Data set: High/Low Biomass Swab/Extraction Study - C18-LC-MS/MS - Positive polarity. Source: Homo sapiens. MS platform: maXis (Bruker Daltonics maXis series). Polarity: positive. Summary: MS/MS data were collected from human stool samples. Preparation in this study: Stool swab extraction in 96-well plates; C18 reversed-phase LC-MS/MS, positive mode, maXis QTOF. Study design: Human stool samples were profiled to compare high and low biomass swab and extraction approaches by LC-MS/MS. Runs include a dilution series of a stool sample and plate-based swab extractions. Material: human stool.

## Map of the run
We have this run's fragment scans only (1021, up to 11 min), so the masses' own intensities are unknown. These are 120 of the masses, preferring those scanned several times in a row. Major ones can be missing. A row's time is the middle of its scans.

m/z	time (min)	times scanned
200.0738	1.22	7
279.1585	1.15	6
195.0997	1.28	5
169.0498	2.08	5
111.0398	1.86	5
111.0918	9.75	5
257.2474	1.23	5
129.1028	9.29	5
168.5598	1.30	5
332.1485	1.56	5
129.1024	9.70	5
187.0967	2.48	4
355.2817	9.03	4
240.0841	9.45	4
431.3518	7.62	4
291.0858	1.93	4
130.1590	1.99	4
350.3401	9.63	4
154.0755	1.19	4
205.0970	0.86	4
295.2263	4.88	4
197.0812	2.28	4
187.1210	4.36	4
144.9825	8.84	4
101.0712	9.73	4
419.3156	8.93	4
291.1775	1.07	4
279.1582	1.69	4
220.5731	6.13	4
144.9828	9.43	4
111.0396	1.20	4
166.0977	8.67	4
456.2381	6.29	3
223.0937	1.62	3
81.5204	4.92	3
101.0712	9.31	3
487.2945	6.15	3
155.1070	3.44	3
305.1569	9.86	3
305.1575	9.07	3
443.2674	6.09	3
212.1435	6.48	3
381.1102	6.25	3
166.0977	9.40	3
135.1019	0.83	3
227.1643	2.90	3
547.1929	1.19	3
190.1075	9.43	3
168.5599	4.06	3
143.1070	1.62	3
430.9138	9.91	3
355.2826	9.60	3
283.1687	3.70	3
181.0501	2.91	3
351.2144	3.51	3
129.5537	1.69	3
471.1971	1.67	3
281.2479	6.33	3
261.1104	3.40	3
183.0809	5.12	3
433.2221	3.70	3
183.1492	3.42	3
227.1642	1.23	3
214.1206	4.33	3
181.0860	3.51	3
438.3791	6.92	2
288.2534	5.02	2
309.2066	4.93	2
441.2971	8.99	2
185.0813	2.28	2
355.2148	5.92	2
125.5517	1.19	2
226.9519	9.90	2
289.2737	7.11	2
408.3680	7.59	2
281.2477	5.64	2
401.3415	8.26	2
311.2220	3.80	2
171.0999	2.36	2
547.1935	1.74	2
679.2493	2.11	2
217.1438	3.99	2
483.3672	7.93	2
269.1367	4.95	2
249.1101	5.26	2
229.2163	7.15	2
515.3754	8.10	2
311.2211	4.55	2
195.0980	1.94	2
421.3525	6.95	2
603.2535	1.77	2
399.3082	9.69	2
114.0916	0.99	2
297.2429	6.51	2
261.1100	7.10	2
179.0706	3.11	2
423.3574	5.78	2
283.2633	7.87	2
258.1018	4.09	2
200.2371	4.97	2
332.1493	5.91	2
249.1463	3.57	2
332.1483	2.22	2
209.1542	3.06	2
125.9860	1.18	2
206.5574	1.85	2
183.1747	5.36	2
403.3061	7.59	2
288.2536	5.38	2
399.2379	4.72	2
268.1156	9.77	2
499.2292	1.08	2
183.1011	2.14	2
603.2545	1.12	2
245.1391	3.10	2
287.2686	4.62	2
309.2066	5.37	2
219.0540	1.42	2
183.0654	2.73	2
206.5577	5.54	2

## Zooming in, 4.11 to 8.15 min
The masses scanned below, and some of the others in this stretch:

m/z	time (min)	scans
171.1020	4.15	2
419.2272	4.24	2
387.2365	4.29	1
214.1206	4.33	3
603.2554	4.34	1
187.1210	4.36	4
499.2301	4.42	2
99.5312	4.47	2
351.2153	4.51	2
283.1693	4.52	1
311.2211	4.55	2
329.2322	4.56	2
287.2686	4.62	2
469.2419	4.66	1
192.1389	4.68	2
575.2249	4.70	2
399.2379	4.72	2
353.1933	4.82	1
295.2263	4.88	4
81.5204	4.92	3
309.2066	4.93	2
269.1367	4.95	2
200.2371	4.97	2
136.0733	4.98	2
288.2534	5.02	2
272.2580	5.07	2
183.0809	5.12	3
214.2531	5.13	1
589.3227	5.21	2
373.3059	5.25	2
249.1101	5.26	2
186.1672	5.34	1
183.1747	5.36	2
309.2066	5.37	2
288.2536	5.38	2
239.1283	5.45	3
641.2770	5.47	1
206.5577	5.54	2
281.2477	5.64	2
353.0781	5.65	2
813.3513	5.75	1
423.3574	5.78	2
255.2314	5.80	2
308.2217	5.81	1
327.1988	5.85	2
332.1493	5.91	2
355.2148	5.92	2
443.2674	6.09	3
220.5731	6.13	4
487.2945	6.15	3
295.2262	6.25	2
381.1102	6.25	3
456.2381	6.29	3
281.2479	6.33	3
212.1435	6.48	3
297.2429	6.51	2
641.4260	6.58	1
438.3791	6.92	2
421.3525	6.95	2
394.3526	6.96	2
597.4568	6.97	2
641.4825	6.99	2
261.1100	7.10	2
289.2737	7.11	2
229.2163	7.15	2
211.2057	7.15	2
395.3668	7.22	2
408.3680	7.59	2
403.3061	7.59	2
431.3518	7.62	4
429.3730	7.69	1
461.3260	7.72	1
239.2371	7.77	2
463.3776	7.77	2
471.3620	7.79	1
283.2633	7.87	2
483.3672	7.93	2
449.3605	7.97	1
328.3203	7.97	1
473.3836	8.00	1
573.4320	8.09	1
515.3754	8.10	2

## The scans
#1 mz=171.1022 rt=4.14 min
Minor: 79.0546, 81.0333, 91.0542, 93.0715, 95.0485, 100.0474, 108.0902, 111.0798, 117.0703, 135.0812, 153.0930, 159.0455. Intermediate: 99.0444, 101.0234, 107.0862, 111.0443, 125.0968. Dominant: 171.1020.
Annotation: Composition C9H15O3+; not identified further. (p = 1.00).
Assigned peaks:
- 171.1020 C9H15O3+ (precursor)
- 135.0812 C9H11O+ (loss of 2 H2O)
- 125.0968 C8H13O+ (loss of CH2O2)
- 117.0703 C9H9+ (loss of 3 H2O)
- 111.0798 C7H11O+ (loss of C2H4O2)
- 111.0443 C6H7O2+ (loss of C3H8O)
- 107.0862 C8H11+ (loss of CH2O2 + H2O)
- 101.0234 C4H5O3+ (loss of C5H10)
- 99.0444 C5H7O2+ (loss of C4H8O)
- 95.0485 C6H7O+ (loss of C3H8O2)
- 91.0542 C7H7+
- 81.0333 C5H5O+ (loss of C4H10O2)
- 79.0546 C6H7+ (loss of C3H8O3)

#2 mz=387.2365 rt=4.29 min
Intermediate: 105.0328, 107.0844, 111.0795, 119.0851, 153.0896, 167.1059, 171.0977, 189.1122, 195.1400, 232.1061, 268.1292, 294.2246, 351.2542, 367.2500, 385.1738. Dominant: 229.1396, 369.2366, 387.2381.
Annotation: Best ion formula, uncertain: C20H35O7+. Another ion of the same compound would help confirm this. Some main peaks are unassigned, so the spectrum may be mixed.

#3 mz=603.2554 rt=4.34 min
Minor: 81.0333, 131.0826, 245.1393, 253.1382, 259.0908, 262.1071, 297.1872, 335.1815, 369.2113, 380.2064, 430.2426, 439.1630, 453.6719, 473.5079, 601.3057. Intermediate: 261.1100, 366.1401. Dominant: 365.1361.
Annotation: No confident match or formula.

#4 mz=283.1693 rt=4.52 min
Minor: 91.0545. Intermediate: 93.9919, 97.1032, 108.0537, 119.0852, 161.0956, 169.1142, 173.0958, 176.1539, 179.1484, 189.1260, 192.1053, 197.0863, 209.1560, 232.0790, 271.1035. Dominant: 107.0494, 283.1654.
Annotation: Neutral losses: C3H9NO2 to 192.1053. Low-mass fragments fit 91.0545 C7H7+. Formula candidates: C19H23O2+ 0.36.

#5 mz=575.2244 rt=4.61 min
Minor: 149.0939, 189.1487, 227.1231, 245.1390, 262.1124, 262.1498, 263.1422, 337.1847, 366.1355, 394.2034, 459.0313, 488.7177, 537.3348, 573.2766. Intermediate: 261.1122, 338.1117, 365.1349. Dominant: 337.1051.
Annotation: Formula candidates: C28H35N2O11+ 0.08.

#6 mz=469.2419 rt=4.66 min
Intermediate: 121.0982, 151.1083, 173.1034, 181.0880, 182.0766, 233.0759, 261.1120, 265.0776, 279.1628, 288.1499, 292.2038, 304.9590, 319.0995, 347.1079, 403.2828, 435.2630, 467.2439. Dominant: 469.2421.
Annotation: Best ion formula, uncertain: C22H38NaO9+. Another ion of the same compound would help confirm this.

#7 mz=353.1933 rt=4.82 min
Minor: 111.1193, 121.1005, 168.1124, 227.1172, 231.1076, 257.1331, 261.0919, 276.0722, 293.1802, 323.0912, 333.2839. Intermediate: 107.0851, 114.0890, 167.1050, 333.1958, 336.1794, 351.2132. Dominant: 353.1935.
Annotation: Best ion formula, uncertain: C17H30NaO6+. Another ion of the same compound would help confirm this.

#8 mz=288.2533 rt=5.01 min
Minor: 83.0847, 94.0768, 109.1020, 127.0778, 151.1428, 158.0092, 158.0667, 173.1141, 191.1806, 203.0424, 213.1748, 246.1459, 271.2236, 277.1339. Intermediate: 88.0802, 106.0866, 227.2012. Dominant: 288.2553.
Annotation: [M+H]+ of C16H33NO3; a weak lead is Lauryl diethanolamide, CCCCCCCCCCCC(=O)N(CCO)CCO or something close to it.

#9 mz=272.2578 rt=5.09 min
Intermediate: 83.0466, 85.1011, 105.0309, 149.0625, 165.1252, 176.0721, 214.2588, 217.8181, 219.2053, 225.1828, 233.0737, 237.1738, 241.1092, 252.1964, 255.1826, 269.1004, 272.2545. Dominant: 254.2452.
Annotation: Best ion formula, uncertain: C16H34NO2+. Some main peaks are unassigned, so the spectrum may be mixed.

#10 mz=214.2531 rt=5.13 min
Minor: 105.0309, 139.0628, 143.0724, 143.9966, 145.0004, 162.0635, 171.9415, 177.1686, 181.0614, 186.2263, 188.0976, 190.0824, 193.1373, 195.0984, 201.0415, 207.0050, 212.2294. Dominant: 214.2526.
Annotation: Best ion formula, uncertain: C14H32N+.

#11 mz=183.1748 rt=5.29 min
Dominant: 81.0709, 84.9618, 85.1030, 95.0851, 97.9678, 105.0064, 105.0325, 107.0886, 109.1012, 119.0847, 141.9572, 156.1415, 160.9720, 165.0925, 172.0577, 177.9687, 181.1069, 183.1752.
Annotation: Best ion formula, uncertain: C12H23O+. Some main peaks are unassigned, so the spectrum may be mixed.

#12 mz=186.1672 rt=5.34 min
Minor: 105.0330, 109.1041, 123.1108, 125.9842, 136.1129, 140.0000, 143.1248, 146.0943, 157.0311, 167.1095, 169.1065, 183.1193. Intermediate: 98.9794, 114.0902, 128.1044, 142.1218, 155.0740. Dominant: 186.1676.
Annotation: Not annotated.

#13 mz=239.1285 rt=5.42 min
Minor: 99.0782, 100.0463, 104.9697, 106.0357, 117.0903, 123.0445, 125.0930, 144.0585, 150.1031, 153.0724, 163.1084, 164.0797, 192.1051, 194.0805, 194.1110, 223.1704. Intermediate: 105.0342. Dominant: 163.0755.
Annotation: Likely formula C13H18O4 ([M+H]+, ion C13H19O4+). (p = 0.93). Likely class: Benzene and substituted derivatives.
Assigned peaks:
- 163.0755 C10H11O2+ (loss of C3H8O2)
- 123.0445 C7H7O2+
- 117.0903 C6H13O2+
- 105.0342 C7H5O+
Chance of each structure for C13H18O4 [M+H]+:
- 1-(2-hydroxypropoxy)propan-2-yl benzoate, CC(O)COCC(C)OC(=O)c1ccccc1, p=0.38
- 1-(1-hydroxypropan-2-yloxy)propan-2-yl benzoate, CC(CO)OCC(C)OC(=O)c1ccccc1, p=0.09
- not listed, p=0.53

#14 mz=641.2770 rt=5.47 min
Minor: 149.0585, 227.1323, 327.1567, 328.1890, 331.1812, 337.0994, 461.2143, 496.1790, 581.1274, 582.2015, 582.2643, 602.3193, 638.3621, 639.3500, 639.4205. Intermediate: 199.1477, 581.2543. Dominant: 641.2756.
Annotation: Neutral losses: C3H9N to 582.2015, C2H4O2 to 581.2543, C6H12O6 to 461.2143.

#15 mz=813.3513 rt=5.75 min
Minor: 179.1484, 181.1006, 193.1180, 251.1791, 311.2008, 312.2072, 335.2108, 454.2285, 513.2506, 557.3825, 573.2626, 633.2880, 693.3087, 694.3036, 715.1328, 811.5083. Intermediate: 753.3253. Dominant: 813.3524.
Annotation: Neutral losses: C2H4O2 to 753.3253, C6H12O6 to 633.2880.

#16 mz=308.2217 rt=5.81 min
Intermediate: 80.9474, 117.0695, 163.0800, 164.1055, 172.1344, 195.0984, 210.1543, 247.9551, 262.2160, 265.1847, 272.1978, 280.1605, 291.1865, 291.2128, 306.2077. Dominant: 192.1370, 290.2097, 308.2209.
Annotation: Best ion formula, uncertain: C18H30NO3+.

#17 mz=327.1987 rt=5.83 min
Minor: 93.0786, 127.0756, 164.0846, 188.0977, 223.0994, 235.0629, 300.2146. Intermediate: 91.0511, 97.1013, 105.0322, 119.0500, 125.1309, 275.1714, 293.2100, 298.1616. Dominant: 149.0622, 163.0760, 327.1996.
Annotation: Neutral losses: H2S to 293.2100. Low-mass fragments fit 97.1013 C7H13+.

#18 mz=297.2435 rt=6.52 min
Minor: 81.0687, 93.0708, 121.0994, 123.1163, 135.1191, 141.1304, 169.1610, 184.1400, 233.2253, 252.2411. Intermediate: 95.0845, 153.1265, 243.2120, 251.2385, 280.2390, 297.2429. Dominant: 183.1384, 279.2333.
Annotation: Composition C18H33O3+; not identified further. (p = 1.00).
Assigned peaks:
- 297.2429 C18H33O3+ (precursor)
- 279.2333 C18H31O2+ (loss of H2O)
- 251.2385 C17H31O+ (loss of CH2O2)
- 243.2120 C18H27+ (loss of 3 H2O)
- 233.2253 C17H29+ (loss of CH2O2 + H2O)
- 183.1384 C11H19O2+
- 153.1265 C10H17O+
- 123.1163 C9H15+
- 95.0845 C7H11+
- 93.0708 C7H9+
- 81.0687 C6H9+

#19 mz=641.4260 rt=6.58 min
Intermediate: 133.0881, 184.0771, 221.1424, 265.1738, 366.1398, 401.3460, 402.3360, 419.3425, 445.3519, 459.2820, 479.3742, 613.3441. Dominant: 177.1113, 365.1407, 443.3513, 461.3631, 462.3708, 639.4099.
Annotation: Neutral losses: C6H10O5 to 479.3742, C6H12O6 to 461.3631.

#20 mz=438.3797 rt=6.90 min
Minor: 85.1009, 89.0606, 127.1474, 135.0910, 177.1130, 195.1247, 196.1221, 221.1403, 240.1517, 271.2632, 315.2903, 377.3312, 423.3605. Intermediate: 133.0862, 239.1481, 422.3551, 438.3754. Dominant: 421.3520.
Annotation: Likely formula C23H48O6 ([M+NH4]+, ion C23H52NO6+). (p = 0.96). Likely class: Organooxygen compounds.
Assigned peaks:
- 438.3754 C23H52NO6+ (precursor)
- 421.3520 C23H49O6+ (loss of NH3)
- 239.1481 C10H23O6+
- 195.1247 C8H19O5+
Chance of each structure for C23H48O6 [M+NH4]+:
- 2-[2-[2-[2-(2-tridecoxyethoxy)ethoxy]ethoxy]ethoxy]ethanol, CCCCCCCCCCCCCOCCOCCOCCOCCOCCO, p=0.37
- CCCCCCCCCCC(C)COCCOCCOCCOCCOCCO (in silico), p=0.03
- not listed, p=0.60

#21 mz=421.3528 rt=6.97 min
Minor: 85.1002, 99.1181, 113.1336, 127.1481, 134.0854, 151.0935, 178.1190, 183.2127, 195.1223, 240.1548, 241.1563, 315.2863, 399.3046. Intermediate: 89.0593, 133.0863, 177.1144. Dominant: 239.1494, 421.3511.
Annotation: Comes out with scan 20, and the two masses fit one molecule, C23H48O6, as [M+NH4]+ there and [M+H]+ here. The ion is then C23H49O6+.
Assigned peaks:
- 421.3511 C23H49O6+ (precursor)
- 239.1494 C10H23O6+
- 195.1223 C8H19O5+
- 127.1481 C9H19+
- 113.1336 C8H17+
- 99.1181 C7H15+
- 85.1002 C6H13+
Chance of each structure for C23H48O6 [M+H]+:
- 2-[2-[2-[2-(2-tridecoxyethoxy)ethoxy]ethoxy]ethoxy]ethanol, CCCCCCCCCCCCCOCCOCCOCCOCCOCCO, p=0.46
- CC(C)CC(C)CC(C)CC(C)COCCOCCOCCOCCOCCO, p=0.04
- CC(C)CC(C)CCCC(C)CCOCCOCCOCCOCCOCCO, p=0.03
- not listed, p=0.47

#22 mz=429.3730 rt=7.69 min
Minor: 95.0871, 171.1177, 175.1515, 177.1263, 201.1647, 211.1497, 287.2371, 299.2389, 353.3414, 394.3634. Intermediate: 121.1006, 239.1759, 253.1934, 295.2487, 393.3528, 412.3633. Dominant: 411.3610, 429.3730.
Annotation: Composition C29H49O2+; not identified further. (p = 0.98).
Assigned peaks:
- 429.3730 C29H49O2+ (precursor)
- 411.3610 C29H47O+ (loss of H2O)
- 393.3528 C29H45+ (loss of 2 H2O)
- 353.3414 C23H45O2+ (loss of C6H4)
- 299.2389 C21H31O+
- 287.2371 C20H31O+
- 211.1497 C16H19+
- 201.1647 C15H21+
- 177.1263 C12H17O+
- 171.1177 C13H15+
- 121.1006 C9H13+
- 95.0871 C7H11+

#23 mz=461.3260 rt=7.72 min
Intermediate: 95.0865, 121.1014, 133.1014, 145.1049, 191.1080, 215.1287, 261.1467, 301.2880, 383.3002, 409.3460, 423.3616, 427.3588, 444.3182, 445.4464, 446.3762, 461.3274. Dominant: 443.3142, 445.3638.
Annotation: Neutral losses: H2O to 443.3142. Low-mass fragments fit 133.1014 C10H13+, 121.1014 C9H13+, 95.0865 C7H11+.

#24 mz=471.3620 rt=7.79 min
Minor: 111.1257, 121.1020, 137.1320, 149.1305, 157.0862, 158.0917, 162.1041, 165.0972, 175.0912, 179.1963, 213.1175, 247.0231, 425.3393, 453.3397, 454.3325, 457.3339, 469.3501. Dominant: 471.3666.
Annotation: Neutral losses: NH3 to 454.3325. Low-mass fragments fit 121.1020 C9H13+.

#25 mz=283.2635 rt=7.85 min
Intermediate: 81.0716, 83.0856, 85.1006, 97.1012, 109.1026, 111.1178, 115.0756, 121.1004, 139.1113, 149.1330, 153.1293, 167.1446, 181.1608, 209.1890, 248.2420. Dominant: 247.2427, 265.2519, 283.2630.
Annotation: Composition C18H35O2+; not identified further. (p = 1.00).
Assigned peaks:
- 283.2630 C18H35O2+ (precursor)
- 265.2519 C18H33O+ (loss of H2O)
- 247.2427 C18H31+ (loss of 2 H2O)
- 209.1890 C14H25O+ (loss of C4H10O)
- 167.1446 C11H19O+
- 149.1330 C11H17+
- 139.1113 C9H15O+
- 121.1004 C9H13+
- 115.0756 C6H11O2+
- 111.1178 C8H15+
- 109.1026 C8H13+
- 97.1012 C7H13+
- 85.1006 C6H13+
- 83.0856 C6H11+

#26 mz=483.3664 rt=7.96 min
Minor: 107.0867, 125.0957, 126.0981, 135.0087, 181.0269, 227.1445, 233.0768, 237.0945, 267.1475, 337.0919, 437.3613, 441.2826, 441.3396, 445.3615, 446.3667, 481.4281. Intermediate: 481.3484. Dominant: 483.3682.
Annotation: Neutral losses: CH2O2 to 437.3613. Low-mass fragments fit 107.0867 C8H11+.

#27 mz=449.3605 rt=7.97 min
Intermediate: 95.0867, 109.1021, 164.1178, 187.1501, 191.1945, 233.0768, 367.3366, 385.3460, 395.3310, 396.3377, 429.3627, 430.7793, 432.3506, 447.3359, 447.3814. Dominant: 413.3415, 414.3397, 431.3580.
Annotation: Neutral losses: 2 H2O to 413.3415, 3 H2O to 395.3310, CH2O2 + H2O to 385.3460. Low-mass fragments fit 109.1021 C8H13+, 95.0867 C7H11+.

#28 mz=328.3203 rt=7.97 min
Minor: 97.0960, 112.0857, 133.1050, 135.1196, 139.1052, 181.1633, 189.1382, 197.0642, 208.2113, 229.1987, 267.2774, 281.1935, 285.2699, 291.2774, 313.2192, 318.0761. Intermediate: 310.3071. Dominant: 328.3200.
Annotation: Best ion formula, uncertain: C20H42NO2+. This scan alone may not settle the call.

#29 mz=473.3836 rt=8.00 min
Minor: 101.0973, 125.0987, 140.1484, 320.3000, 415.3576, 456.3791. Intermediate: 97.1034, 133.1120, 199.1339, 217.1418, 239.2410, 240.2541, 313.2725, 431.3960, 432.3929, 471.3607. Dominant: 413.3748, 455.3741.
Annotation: Composition C27H53O6+; not identified further. This scan alone may not settle the call. Some main peaks are unassigned, so the spectrum may be mixed.

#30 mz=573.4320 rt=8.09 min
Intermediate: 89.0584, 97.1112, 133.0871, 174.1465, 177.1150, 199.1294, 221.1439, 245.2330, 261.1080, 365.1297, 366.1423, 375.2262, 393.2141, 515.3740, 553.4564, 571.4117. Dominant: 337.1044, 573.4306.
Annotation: Low-mass fragments fit 89.0584 C4H9O2+. Often a marker: 89.0584 (polyethylene glycol unit); isomers are possible.

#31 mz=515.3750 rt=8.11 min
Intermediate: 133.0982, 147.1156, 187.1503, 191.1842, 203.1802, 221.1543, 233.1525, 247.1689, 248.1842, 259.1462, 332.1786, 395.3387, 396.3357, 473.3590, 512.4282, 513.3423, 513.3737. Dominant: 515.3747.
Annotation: Best ion formula, uncertain: C32H51O5+.

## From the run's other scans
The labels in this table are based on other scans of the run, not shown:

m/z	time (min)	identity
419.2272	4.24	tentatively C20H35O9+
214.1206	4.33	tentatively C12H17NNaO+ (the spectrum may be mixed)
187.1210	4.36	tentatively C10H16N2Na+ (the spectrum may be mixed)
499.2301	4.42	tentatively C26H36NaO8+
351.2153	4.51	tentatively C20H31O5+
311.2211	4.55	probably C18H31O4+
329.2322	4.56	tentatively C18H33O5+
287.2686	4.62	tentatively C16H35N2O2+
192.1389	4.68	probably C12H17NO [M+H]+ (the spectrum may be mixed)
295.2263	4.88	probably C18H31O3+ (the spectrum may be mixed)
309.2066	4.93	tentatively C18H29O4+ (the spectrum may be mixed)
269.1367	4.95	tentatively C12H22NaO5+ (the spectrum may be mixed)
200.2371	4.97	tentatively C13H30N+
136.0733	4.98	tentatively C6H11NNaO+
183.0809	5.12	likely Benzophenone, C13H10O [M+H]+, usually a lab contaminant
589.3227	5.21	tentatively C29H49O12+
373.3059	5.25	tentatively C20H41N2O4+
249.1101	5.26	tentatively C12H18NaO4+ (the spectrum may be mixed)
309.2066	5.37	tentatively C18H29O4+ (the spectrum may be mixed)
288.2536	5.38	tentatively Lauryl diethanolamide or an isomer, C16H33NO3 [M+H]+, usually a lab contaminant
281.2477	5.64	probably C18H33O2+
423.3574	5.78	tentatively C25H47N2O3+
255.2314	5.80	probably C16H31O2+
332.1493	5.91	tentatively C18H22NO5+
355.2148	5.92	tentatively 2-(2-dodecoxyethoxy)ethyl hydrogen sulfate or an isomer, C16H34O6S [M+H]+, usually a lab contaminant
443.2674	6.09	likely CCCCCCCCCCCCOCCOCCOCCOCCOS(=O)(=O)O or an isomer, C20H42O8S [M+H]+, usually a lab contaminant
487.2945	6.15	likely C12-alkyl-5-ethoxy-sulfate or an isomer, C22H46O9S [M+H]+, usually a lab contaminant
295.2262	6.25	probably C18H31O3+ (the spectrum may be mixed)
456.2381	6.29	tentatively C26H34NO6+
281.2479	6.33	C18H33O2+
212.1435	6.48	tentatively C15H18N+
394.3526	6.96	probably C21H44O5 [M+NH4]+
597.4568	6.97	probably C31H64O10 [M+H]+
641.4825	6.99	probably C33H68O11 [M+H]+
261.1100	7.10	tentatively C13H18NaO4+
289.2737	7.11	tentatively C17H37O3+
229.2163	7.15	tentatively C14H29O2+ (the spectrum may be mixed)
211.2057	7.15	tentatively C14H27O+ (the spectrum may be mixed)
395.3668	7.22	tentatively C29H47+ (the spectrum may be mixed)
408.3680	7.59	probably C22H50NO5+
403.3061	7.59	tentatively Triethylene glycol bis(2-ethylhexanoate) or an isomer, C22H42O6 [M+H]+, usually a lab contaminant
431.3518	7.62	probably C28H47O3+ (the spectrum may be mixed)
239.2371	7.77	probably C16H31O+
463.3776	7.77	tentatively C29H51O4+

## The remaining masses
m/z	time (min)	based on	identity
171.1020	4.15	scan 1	C9H15O3+
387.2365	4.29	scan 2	tentatively C20H35O7+ (the spectrum may be mixed)
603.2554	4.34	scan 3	unknown
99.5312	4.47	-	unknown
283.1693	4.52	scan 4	unknown
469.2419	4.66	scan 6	tentatively C22H38NaO9+
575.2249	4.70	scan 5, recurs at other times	unknown (perhaps background, or a peak's tail)
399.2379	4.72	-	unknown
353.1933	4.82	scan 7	tentatively C17H30NaO6+
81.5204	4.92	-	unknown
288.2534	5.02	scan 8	tentatively Lauryl diethanolamide or an isomer, C16H33NO3 [M+H]+, usually a lab contaminant
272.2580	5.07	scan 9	tentatively C16H34NO2+ (the spectrum may be mixed)
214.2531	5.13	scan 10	tentatively C14H32N+
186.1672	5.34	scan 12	unknown
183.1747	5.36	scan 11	tentatively C12H23O+ (the spectrum may be mixed)
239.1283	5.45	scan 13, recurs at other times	probably C13H18O4 [M+H]+ (perhaps background, or a peak's tail)
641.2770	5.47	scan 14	unknown
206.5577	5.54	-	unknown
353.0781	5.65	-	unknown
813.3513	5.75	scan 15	unknown
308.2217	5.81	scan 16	tentatively C18H30NO3+
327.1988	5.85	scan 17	unknown
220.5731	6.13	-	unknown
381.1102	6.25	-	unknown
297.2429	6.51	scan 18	C18H33O3+
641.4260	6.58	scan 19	unknown
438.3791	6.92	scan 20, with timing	probably [M+NH4]+ of the molecule that gives 421.3525 (C23H48O6)
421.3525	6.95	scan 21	probably C23H48O6 [M+H]+
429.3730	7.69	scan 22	C29H49O2+
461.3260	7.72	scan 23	unknown
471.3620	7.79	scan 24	unknown
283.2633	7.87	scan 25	C18H35O2+
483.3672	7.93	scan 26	unknown
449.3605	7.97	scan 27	unknown
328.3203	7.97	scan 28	tentatively C20H42NO2+
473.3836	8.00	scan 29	probably C27H53O6+ (the spectrum may be mixed)
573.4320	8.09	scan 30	unknown
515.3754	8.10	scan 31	tentatively C32H51O5+

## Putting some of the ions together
- At 6.95 min, 2 masses probably come from one molecule, C23H48O6: 421.3525 [M+H]+ and 438.3791 [M+NH4]+.